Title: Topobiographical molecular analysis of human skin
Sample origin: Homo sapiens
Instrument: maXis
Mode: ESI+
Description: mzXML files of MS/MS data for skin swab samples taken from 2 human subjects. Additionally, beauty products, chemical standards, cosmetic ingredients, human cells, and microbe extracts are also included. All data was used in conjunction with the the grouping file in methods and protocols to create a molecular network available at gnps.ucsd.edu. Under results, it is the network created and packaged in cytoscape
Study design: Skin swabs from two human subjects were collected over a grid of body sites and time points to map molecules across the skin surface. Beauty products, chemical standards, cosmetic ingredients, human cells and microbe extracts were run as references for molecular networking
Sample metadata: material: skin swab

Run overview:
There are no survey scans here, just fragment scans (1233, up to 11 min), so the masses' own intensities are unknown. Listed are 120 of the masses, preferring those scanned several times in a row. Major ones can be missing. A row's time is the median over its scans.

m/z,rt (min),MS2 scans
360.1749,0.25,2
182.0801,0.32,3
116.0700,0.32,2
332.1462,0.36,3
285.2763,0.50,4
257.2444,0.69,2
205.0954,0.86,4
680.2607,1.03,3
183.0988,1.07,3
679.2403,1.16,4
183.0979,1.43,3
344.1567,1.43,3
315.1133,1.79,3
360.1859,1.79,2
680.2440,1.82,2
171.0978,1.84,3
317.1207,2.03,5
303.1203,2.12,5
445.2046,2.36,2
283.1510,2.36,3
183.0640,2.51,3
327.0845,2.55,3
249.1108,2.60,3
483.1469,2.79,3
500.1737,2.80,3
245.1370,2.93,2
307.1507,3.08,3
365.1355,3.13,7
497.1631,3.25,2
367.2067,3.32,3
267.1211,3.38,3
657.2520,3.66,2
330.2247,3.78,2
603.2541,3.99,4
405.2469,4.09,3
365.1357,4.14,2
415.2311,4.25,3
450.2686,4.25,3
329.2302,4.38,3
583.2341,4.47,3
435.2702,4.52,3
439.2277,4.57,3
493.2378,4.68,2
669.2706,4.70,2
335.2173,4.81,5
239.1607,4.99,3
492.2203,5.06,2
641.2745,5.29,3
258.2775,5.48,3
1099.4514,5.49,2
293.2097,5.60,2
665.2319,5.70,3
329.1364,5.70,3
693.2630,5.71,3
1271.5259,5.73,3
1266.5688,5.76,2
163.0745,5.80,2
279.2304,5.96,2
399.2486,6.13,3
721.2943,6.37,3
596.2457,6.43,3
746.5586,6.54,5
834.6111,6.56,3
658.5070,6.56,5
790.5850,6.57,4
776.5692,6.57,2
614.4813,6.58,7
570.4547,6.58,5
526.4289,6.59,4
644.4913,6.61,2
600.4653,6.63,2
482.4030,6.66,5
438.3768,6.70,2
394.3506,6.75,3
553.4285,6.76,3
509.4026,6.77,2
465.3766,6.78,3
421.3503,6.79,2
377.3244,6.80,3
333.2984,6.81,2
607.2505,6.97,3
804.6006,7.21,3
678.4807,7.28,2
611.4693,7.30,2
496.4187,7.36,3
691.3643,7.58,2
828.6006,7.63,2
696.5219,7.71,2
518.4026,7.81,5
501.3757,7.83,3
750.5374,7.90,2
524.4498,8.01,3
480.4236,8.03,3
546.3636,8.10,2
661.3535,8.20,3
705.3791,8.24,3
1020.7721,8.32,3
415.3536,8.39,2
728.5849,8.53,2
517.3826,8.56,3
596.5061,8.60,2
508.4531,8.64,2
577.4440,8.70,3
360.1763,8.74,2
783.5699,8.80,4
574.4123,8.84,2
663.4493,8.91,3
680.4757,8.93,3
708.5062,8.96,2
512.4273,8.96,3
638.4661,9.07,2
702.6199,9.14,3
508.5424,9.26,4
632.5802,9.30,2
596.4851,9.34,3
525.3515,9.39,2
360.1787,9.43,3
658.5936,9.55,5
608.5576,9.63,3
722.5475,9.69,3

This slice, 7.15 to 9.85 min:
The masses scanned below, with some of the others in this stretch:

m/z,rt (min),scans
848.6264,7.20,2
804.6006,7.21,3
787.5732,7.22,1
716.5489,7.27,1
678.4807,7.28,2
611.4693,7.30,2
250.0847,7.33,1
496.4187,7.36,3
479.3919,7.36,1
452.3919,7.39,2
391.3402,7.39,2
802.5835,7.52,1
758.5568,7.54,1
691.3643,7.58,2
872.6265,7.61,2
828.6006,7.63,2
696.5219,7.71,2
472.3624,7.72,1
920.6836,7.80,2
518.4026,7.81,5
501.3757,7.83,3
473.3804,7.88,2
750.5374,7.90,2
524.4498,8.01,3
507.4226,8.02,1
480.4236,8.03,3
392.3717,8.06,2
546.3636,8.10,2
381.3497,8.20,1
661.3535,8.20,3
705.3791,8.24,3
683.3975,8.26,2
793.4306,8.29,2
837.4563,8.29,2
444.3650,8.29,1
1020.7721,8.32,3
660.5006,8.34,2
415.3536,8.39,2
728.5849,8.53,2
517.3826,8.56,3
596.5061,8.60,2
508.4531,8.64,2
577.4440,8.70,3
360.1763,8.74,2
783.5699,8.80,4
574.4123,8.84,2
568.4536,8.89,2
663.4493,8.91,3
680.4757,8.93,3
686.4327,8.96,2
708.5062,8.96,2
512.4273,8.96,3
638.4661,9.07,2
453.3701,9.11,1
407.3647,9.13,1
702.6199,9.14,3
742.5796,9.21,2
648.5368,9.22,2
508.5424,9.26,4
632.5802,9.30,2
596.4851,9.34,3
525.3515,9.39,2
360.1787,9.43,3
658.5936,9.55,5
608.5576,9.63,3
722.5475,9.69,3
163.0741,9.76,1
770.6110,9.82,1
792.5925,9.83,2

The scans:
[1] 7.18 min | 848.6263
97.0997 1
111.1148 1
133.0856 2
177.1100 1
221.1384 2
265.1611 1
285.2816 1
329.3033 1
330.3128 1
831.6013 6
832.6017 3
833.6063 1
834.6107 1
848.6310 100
Ion formula C42H90NO15+; adduct and structure open. Class: Organooxygen compounds.
Fragment ions:
- m/z 848.6310 precursor
- m/z 832.6017 C41H86NO15+
- m/z 831.6013 C42H87O15+
- m/z 330.3128 C23H40N+
- m/z 329.3033 C20H41O3+
- m/z 265.1611 C12H25O6+
- m/z 221.1384 C10H21O5+
- m/z 177.1100 C8H17O4+
- m/z 133.0856 C6H13O3+
- m/z 111.1148 C8H15+
- m/z 97.0997 C7H13+

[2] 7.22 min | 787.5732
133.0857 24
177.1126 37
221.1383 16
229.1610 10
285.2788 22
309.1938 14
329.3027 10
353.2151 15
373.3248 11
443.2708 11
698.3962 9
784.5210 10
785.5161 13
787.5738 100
Tentative composition C40H83O14+. Another ion of the same compound would help confirm this.
Fragment ions:
- m/z 787.5738 precursor
- m/z 373.3248 C22H45O4+
- m/z 353.2151 C16H33O8+
- m/z 329.3027 C20H41O3+
- m/z 285.2788 C18H37O2+
- m/z 221.1383 C10H21O5+
- m/z 177.1126 C8H17O4+
- m/z 133.0857 C6H13O3+

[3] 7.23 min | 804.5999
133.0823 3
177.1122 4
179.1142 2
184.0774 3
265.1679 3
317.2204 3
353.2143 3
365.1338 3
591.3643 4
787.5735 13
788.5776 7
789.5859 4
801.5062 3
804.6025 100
Ion formula C40H86NO14+; adduct and structure open. Class: Organooxygen compounds. This scan alone may not settle the call.
Fragment ions:
- m/z 804.6025 precursor
- m/z 788.5776 C39H82NO14+
- m/z 787.5735 C40H83O14+
- m/z 353.2143 C16H33O8+
- m/z 177.1122 C8H17O4+

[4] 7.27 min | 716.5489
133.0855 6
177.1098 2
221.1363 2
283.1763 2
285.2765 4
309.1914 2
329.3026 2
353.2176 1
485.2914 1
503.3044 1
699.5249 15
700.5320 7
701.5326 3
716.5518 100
Likely formula C36H74O12 ([M+NH4]+, ion C36H78NO12+). Class: Organooxygen compounds.
Fragment ions:
- m/z 716.5518 precursor
- m/z 699.5249 C36H75O12+
- m/z 503.3044 C22H47O12+
- m/z 329.3026 C20H41O3+
- m/z 285.2765 C18H37O2+
- m/z 221.1363 C10H21O5+
- m/z 177.1098 C8H17O4+
- m/z 133.0855 C6H13O3+
Ranked candidates for C36H74O12 [M+NH4]+:
- CCCCCCCCCCCCCCOCCOCCOCCOCCOCCOCCOCCOCCOCCOCCOCCO 0.52
- something else 0.48

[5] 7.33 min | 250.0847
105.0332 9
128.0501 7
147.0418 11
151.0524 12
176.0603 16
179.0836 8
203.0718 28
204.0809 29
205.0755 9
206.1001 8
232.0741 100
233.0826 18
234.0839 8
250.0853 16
Likely formula C16H11NO2 ([M+H]+, ion C16H12NO2+).
Fragment ions:
- m/z 250.0853 precursor
- m/z 232.0741 C16H10NO+
- m/z 204.0809 C15H10N+
- m/z 179.0836 C14H11+
- m/z 151.0524 C12H7+
- m/z 147.0418 C9H7O2+
- m/z 128.0501 C9H6N+
- m/z 105.0332 C7H5O+
Ranked candidates for C16H11NO2 [M+H]+:
- 2-Cyano-3,3-diphenylacrylic acid, N#CC(C(=O)O)=C(c1ccccc1)c1ccccc1 0.18
- O=C1C(=CNc2ccccc2)C(=O)c2ccccc21 (in silico) 0.04
- something else 0.78

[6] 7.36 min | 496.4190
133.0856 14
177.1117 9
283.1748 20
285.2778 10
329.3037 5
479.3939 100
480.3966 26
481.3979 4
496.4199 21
[M+NH4]+ of C26H54O7; a weak lead is 3,6,9,12,15,18-Hexaoxadotriacontan-1-ol, CCCCCCCCCCCCCCOCCOCCOCCOCCOCCOCCO or something close to it. Class: Organooxygen compounds.
Fragment ions:
- m/z 496.4199 precursor
- m/z 479.3939 C26H55O7+
- m/z 283.1748 C12H27O7+

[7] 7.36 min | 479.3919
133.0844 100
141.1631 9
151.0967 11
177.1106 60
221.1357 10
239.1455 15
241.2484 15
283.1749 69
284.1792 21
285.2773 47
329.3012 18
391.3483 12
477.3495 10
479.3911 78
Comes out with scan 6, and the two masses fit one molecule, C26H54O7, as [M+NH4]+ there and [M+H]+ here. The ion is then C26H55O7+.
Fragment ions:
- m/z 479.3911 precursor
- m/z 329.3012 C20H41O3+
- m/z 285.2773 C18H37O2+
- m/z 283.1749 C12H27O7+
- m/z 241.2484 C16H33O+
- m/z 239.1455 C10H23O6+
- m/z 151.0967 C6H15O4+
- m/z 141.1631 C10H21+
Ranked candidates for C26H54O7 [M+H]+:
- 3,6,9,12,15,18-Hexaoxadotriacontan-1-ol, CCCCCCCCCCCCCCOCCOCCOCCOCCOCCOCCO 0.27
- something else 0.73

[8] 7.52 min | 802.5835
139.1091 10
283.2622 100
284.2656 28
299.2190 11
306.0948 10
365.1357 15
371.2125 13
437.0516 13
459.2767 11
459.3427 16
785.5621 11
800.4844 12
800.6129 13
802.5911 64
Tentative composition C40H84NO14+. Another ion of the same compound would help confirm this.
Fragment ions:
- m/z 802.5911 precursor
- m/z 785.5621 C40H81O14+
- m/z 459.2767 C20H43O11+
- m/z 306.0948 C15H16NO6+
- m/z 299.2190 C17H31O4+
- m/z 283.2622 C18H35O2+
- m/z 139.1091 C9H15O+

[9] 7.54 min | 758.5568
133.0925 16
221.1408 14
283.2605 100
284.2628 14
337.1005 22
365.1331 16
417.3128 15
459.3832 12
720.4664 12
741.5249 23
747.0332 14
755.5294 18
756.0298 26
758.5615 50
Tentative composition C38H80NO13+. This scan alone may not settle the call.

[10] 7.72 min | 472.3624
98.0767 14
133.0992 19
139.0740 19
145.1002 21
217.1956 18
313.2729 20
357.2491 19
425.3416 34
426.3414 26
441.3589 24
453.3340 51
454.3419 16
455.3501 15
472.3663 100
Tentative composition C24H51NNaO6+. Another ion of the same compound would help confirm this.

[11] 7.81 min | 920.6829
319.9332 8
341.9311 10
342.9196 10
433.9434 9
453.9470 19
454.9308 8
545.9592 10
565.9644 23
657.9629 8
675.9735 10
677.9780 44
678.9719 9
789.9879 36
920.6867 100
Tentative composition C46H96NO16+. The selected precursor is its M+2 isotope peak.

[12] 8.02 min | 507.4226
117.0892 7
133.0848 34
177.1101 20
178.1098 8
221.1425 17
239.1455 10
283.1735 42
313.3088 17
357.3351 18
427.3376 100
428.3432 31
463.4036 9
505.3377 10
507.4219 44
Ion formula C28H59O7+; adduct and structure open. Another ion of the same compound would help confirm this.
Fragment ions:
- m/z 507.4219 precursor
- m/z 427.3376 C25H47O5+
- m/z 357.3351 C22H45O3+
- m/z 313.3088 C20H41O2+
- m/z 283.1735 C12H27O7+
- m/z 239.1455 C10H23O6+
- m/z 117.0892 C6H13O2+

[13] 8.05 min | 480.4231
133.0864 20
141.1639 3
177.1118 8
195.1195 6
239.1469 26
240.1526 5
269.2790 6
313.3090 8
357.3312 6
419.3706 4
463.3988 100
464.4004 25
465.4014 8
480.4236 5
Likely formula C26H54O6 ([M+NH4]+, ion C26H58NO6+). Class: Organooxygen compounds.
Fragment ions:
- m/z 480.4236 precursor
- m/z 463.3988 C26H55O6+
- m/z 239.1469 C10H23O6+
- m/z 195.1195 C8H19O5+
Ranked candidates for C26H54O6 [M+NH4]+:
- 2-[2-[2-[2-(2-hexadecoxyethoxy)ethoxy]ethoxy]ethoxy]ethanol, CCCCCCCCCCCCCCCCOCCOCCOCCOCCOCCO 0.46
- something else 0.54

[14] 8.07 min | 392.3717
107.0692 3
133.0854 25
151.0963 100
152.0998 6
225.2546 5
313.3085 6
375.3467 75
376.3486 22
Likely formula C22H46O4 ([M+NH4]+, ion C22H50NO4+).
Fragment ions:
- m/z 375.3467 C22H47O4+
- m/z 313.3085 C20H41O2+
- m/z 151.0963 C6H15O4+
Ranked candidates for C22H46O4 [M+NH4]+:
- 2-[2-(2-hexadecoxyethoxy)ethoxy]ethanol, CCCCCCCCCCCCCCCCOCCOCCOCCO 0.29
- 2-[2-[2-(2-hexyldecoxy)ethoxy]ethoxy]ethanol, CCCCCCCCC(CCCCCC)COCCOCCOCCO 0.12
- something else 0.59

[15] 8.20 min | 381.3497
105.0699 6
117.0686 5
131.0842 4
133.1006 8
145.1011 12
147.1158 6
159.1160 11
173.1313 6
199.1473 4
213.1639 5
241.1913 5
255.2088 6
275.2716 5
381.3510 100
Ion formula C28H45+; adduct and structure open. Class: Steroids and steroid derivatives.
Fragment ions:
- m/z 381.3510 precursor
- m/z 275.2716 C20H35+
- m/z 255.2088 C19H27+
- m/z 241.1913 C18H25+
- m/z 213.1639 C16H21+
- m/z 199.1473 C15H19+
- m/z 173.1313 C13H17+
- m/z 159.1160 C12H15+
- m/z 147.1158 C11H15+
- m/z 145.1011 C11H13+
- m/z 133.1006 C10H13+
- m/z 131.0842 C10H11+
- m/z 117.0686 C9H9+
- m/z 105.0699 C8H9+

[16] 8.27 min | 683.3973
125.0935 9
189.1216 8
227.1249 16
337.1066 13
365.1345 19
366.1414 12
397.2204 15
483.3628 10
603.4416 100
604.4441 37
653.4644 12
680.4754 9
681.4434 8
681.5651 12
Likely formula C31H64O12S ([M+Na]+, ion C31H64NaO12S+). This scan alone may not settle the call.
Fragment ions:
- m/z 603.4416 C31H64NaO9+
- m/z 397.2204 C18H37O7S+
- m/z 125.0935 C6H14NaO+
Ranked candidates for C31H64O12S [M+Na]+:
- CCCCCCCCCCCCCCCOCCOCCOCCOCCOCCOCCOCCOCCOS(=O)(=O)O (in silico) 0.15
- something else 0.85

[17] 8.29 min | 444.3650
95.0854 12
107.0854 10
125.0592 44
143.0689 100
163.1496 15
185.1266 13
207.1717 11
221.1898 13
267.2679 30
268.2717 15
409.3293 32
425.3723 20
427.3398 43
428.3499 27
Likely formula C25H46O5 ([M+NH4]+, ion C25H50NO5+). Class: Fatty Acyls. This scan alone may not settle the call.
Fragment ions:
- m/z 427.3398 C25H47O5+
- m/z 409.3293 C25H45O4+
- m/z 267.2679 C18H35O+
- m/z 221.1898 C15H25O+
- m/z 207.1717 C14H23O+
- m/z 143.0689 C7H11O3+
- m/z 125.0592 C7H9O2+
- m/z 107.0854 C8H11+
- m/z 95.0854 C7H11+

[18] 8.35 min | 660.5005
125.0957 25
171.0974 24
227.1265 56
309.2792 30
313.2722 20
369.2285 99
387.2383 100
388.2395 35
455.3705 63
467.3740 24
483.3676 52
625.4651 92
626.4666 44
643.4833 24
Ion formula C36H70NO9+; adduct and structure open.
Fragment ions:
- m/z 625.4651 C36H65O8+
- m/z 483.3676 C28H51O6+
- m/z 467.3740 C28H51O5+
- m/z 455.3705 C27H51O5+
- m/z 387.2383 C20H35O7+
- m/z 313.2722 C19H37O3+
- m/z 309.2792 C20H37O2+
- m/z 227.1265 C12H19O4+
- m/z 125.0957 C8H13O+

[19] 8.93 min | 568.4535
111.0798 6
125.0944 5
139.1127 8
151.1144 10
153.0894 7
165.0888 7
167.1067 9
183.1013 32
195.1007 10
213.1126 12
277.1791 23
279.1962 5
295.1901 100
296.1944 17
Likely formula C33H58O6 ([M+NH4]+, ion C33H62NO6+).
Fragment ions:
- m/z 295.1901 C17H27O4+
- m/z 277.1791 C17H25O3+
- m/z 213.1126 C11H17O4+
- m/z 195.1007 C11H15O3+
- m/z 183.1013 C10H15O3+
- m/z 167.1067 C10H15O2+
- m/z 165.0888 C10H13O2+
- m/z 153.0894 C9H13O2+
- m/z 139.1127 C9H15O+
- m/z 125.0944 C8H13O+
- m/z 111.0798 C7H11O+

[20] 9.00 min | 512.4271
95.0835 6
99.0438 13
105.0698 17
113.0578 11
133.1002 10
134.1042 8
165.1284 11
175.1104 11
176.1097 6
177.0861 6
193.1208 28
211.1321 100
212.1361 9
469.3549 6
Tentative composition C30H58NO5+.
Fragment ions:
- m/z 211.1321 C12H19O3+
- m/z 193.1208 C12H17O2+
- m/z 175.1104 C12H15O+
- m/z 165.1284 C11H17O+
- m/z 133.1002 C10H13+
- m/z 113.0578 C6H9O2+
- m/z 105.0698 C8H9+
- m/z 99.0438 C5H7O2+
- m/z 95.0835 C7H11+

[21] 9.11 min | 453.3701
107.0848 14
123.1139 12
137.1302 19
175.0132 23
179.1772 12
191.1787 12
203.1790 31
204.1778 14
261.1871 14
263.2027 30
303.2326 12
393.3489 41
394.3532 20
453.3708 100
Tentative composition C31H49O2+. This scan alone may not settle the call.
Fragment ions:
- m/z 453.3708 precursor
- m/z 393.3489 C29H45+
- m/z 303.2326 C20H31O2+
- m/z 203.1790 C15H23+
- m/z 191.1787 C14H23+
- m/z 179.1772 C13H23+
- m/z 137.1302 C10H17+
- m/z 107.0848 C8H11+

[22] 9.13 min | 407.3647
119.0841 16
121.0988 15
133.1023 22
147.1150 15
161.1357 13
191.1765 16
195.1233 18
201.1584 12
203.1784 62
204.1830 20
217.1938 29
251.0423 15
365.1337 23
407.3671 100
Tentative composition C30H47+.

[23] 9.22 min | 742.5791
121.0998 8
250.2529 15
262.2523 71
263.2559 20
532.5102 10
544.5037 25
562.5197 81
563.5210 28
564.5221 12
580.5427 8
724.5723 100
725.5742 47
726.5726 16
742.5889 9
Likely formula C42H79NO9 ([M+H]+, ion C42H80NO9+). Class: Sphingolipids.
Fragment ions:
- m/z 724.5723 C42H78NO8+
- m/z 580.5427 C40H70NO+
- m/z 562.5197 C36H68NO3+
- m/z 544.5037 C36H66NO2+
- m/z 532.5102 C35H66NO2+
- m/z 262.2523 C18H32N+
- m/z 250.2529 C17H32N+
- m/z 121.0998 C9H13+

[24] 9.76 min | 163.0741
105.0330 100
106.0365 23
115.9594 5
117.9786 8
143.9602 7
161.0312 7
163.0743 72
Likely formula C10H10O2 ([M+H]+, ion C10H11O2+).
Fragment ions:
- m/z 163.0743 precursor
- m/z 105.0330 C7H5O+
Ranked candidates for C10H10O2 [M+H]+:
- Allyl benzoate, C=CCOC(=O)c1ccccc1 0.07
- 1-(7-methoxycyclohepta-1,3,4,6-tetraen-1-yl)ethanone, COC1=CC=C=CC=C1C(C)=O 0.07
- Benzoylacetone, CC(=O)CC(=O)c1ccccc1 0.07
- 1-ethyl-3-phenyl-2,4-dioxabicyclo[1.1.0]butane, CCC12OC1(c1ccccc1)O2 0.04
- [6-(2-methoxyethenyl)cyclohexa-2,4-dien-1-ylidene]methanone, COC=CC1C=CC=CC1=C=O 0.04
- something else 0.71

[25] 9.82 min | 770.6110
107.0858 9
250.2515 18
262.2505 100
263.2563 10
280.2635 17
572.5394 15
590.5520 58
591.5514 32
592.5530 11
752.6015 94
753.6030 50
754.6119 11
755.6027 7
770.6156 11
Likely formula C44H83NO9 ([M+H]+, ion C44H84NO9+). Class: Sphingolipids.
Fragment ions:
- m/z 770.6156 precursor
- m/z 752.6015 C44H82NO8+
- m/z 591.5514 C42H71O+
- m/z 590.5520 C38H72NO3+
- m/z 572.5394 C38H70NO2+
- m/z 280.2635 C18H34NO+
- m/z 262.2505 C18H32N+
- m/z 250.2515 C17H32N+
- m/z 107.0858 C8H11+

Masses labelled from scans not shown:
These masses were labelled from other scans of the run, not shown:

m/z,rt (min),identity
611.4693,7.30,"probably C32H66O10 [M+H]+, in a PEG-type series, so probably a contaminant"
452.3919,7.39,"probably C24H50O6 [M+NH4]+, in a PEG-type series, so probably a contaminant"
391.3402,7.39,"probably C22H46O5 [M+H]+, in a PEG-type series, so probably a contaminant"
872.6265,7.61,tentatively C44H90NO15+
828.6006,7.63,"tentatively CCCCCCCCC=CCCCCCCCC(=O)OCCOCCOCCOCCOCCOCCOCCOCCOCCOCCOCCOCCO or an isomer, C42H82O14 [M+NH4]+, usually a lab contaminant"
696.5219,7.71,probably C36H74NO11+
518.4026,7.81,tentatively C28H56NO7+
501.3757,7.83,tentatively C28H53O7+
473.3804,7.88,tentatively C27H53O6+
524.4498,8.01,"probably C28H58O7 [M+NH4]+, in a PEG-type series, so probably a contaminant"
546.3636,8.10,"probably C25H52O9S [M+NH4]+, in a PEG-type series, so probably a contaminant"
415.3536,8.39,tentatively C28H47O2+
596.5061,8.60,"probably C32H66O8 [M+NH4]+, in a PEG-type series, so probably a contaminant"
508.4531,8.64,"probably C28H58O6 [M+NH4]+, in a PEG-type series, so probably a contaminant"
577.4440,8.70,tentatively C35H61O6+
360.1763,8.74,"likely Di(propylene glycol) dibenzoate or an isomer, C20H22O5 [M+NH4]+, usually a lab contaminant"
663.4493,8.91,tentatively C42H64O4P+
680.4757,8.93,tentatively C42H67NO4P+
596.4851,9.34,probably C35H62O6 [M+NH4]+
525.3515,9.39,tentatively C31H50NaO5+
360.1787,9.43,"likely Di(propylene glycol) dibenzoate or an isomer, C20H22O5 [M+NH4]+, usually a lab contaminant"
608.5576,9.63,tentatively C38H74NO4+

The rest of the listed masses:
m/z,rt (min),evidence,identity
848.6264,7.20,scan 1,C42H90NO15+
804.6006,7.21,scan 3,probably C40H86NO14+
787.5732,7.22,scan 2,tentatively C40H83O14+
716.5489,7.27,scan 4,probably C36H74O12 [M+NH4]+
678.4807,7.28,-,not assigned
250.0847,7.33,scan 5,probably C16H11NO2 [M+H]+
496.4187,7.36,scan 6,"tentatively 3,6,9,12,15,18-Hexaoxadotriacontan-1-ol or an isomer, C26H54O7 [M+NH4]+, usually a lab contaminant"
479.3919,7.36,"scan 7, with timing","probably [M+H]+ of the molecule that gives 496.4187 (tentatively 3,6,9,12,15,18-Hexaoxadotriacontan-1-ol or an isomer), usually a lab contaminant"
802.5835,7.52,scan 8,tentatively C40H84NO14+
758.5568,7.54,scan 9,tentatively C38H80NO13+
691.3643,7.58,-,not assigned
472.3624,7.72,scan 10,tentatively C24H51NNaO6+
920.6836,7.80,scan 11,perhaps an isotope peak of C46H96NO16+
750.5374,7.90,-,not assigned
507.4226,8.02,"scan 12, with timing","probably [M+H]+ of the molecule that gives 524.4498 (C28H58O7), in a PEG-type series, so probably a contaminant"
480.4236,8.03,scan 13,"probably C26H54O6 [M+NH4]+, in a PEG-type series, so probably a contaminant"
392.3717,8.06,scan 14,probably C22H46O4 [M+NH4]+
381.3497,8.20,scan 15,C28H45+
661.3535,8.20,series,"probably a PEG-type polymer or detergent, in a series 44.026 Da apart in neutral mass"
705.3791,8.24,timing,probably [M+2Na-H]+ of the molecule that gives 683.3975 (C31H64O12S)
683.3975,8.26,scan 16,probably C31H64O12S [M+Na]+
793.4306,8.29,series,"probably a PEG-type polymer or detergent, in a series 44.026 Da apart in neutral mass"
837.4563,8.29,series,"probably a PEG-type polymer or detergent, in a series 44.026 Da apart in neutral mass"
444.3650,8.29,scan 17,probably C25H46O5 [M+NH4]+
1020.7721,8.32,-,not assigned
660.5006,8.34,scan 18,C36H70NO9+
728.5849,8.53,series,"probably a PEG-type polymer or detergent, in a series 44.026 Da apart in neutral mass"
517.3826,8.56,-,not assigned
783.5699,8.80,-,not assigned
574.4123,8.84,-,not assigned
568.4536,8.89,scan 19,probably C33H58O6 [M+NH4]+
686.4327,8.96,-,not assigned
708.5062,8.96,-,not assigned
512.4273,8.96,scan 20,tentatively C30H58NO5+
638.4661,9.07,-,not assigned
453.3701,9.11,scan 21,tentatively C31H49O2+
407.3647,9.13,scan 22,tentatively C30H47+
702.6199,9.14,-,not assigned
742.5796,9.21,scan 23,probably C42H79NO9 [M+H]+
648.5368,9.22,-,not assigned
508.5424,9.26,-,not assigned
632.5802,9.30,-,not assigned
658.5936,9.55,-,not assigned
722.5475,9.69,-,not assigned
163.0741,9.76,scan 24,probably C10H10O2 [M+H]+
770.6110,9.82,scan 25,probably C44H83NO9 [M+H]+
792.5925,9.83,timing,probably [M+Na]+ of the molecule that gives 770.6110 (C44H83NO9)

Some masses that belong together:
- At 7.36 min, 2 masses probably come from one molecule, tentatively 3,6,9,12,15,18-Hexaoxadotriacontan-1-ol or an isomer (C26H54O7), usually a lab contaminant: 496.4187 [M+NH4]+ and 479.3919 [M+H]+.
- At 8.01 min, 2 masses probably come from one molecule, C28H58O7, in a PEG-type series, so probably a contaminant: 524.4498 [M+NH4]+ and 507.4226 [M+H]+.
- At 8.26 min, 2 masses probably come from one molecule, C31H64O12S: 683.3975 [M+Na]+ and 705.3791 [M+2Na-H]+.
- At 9.82 min, 2 masses probably come from one molecule, C44H83NO9: 770.6110 [M+H]+ and 792.5925 [M+Na]+.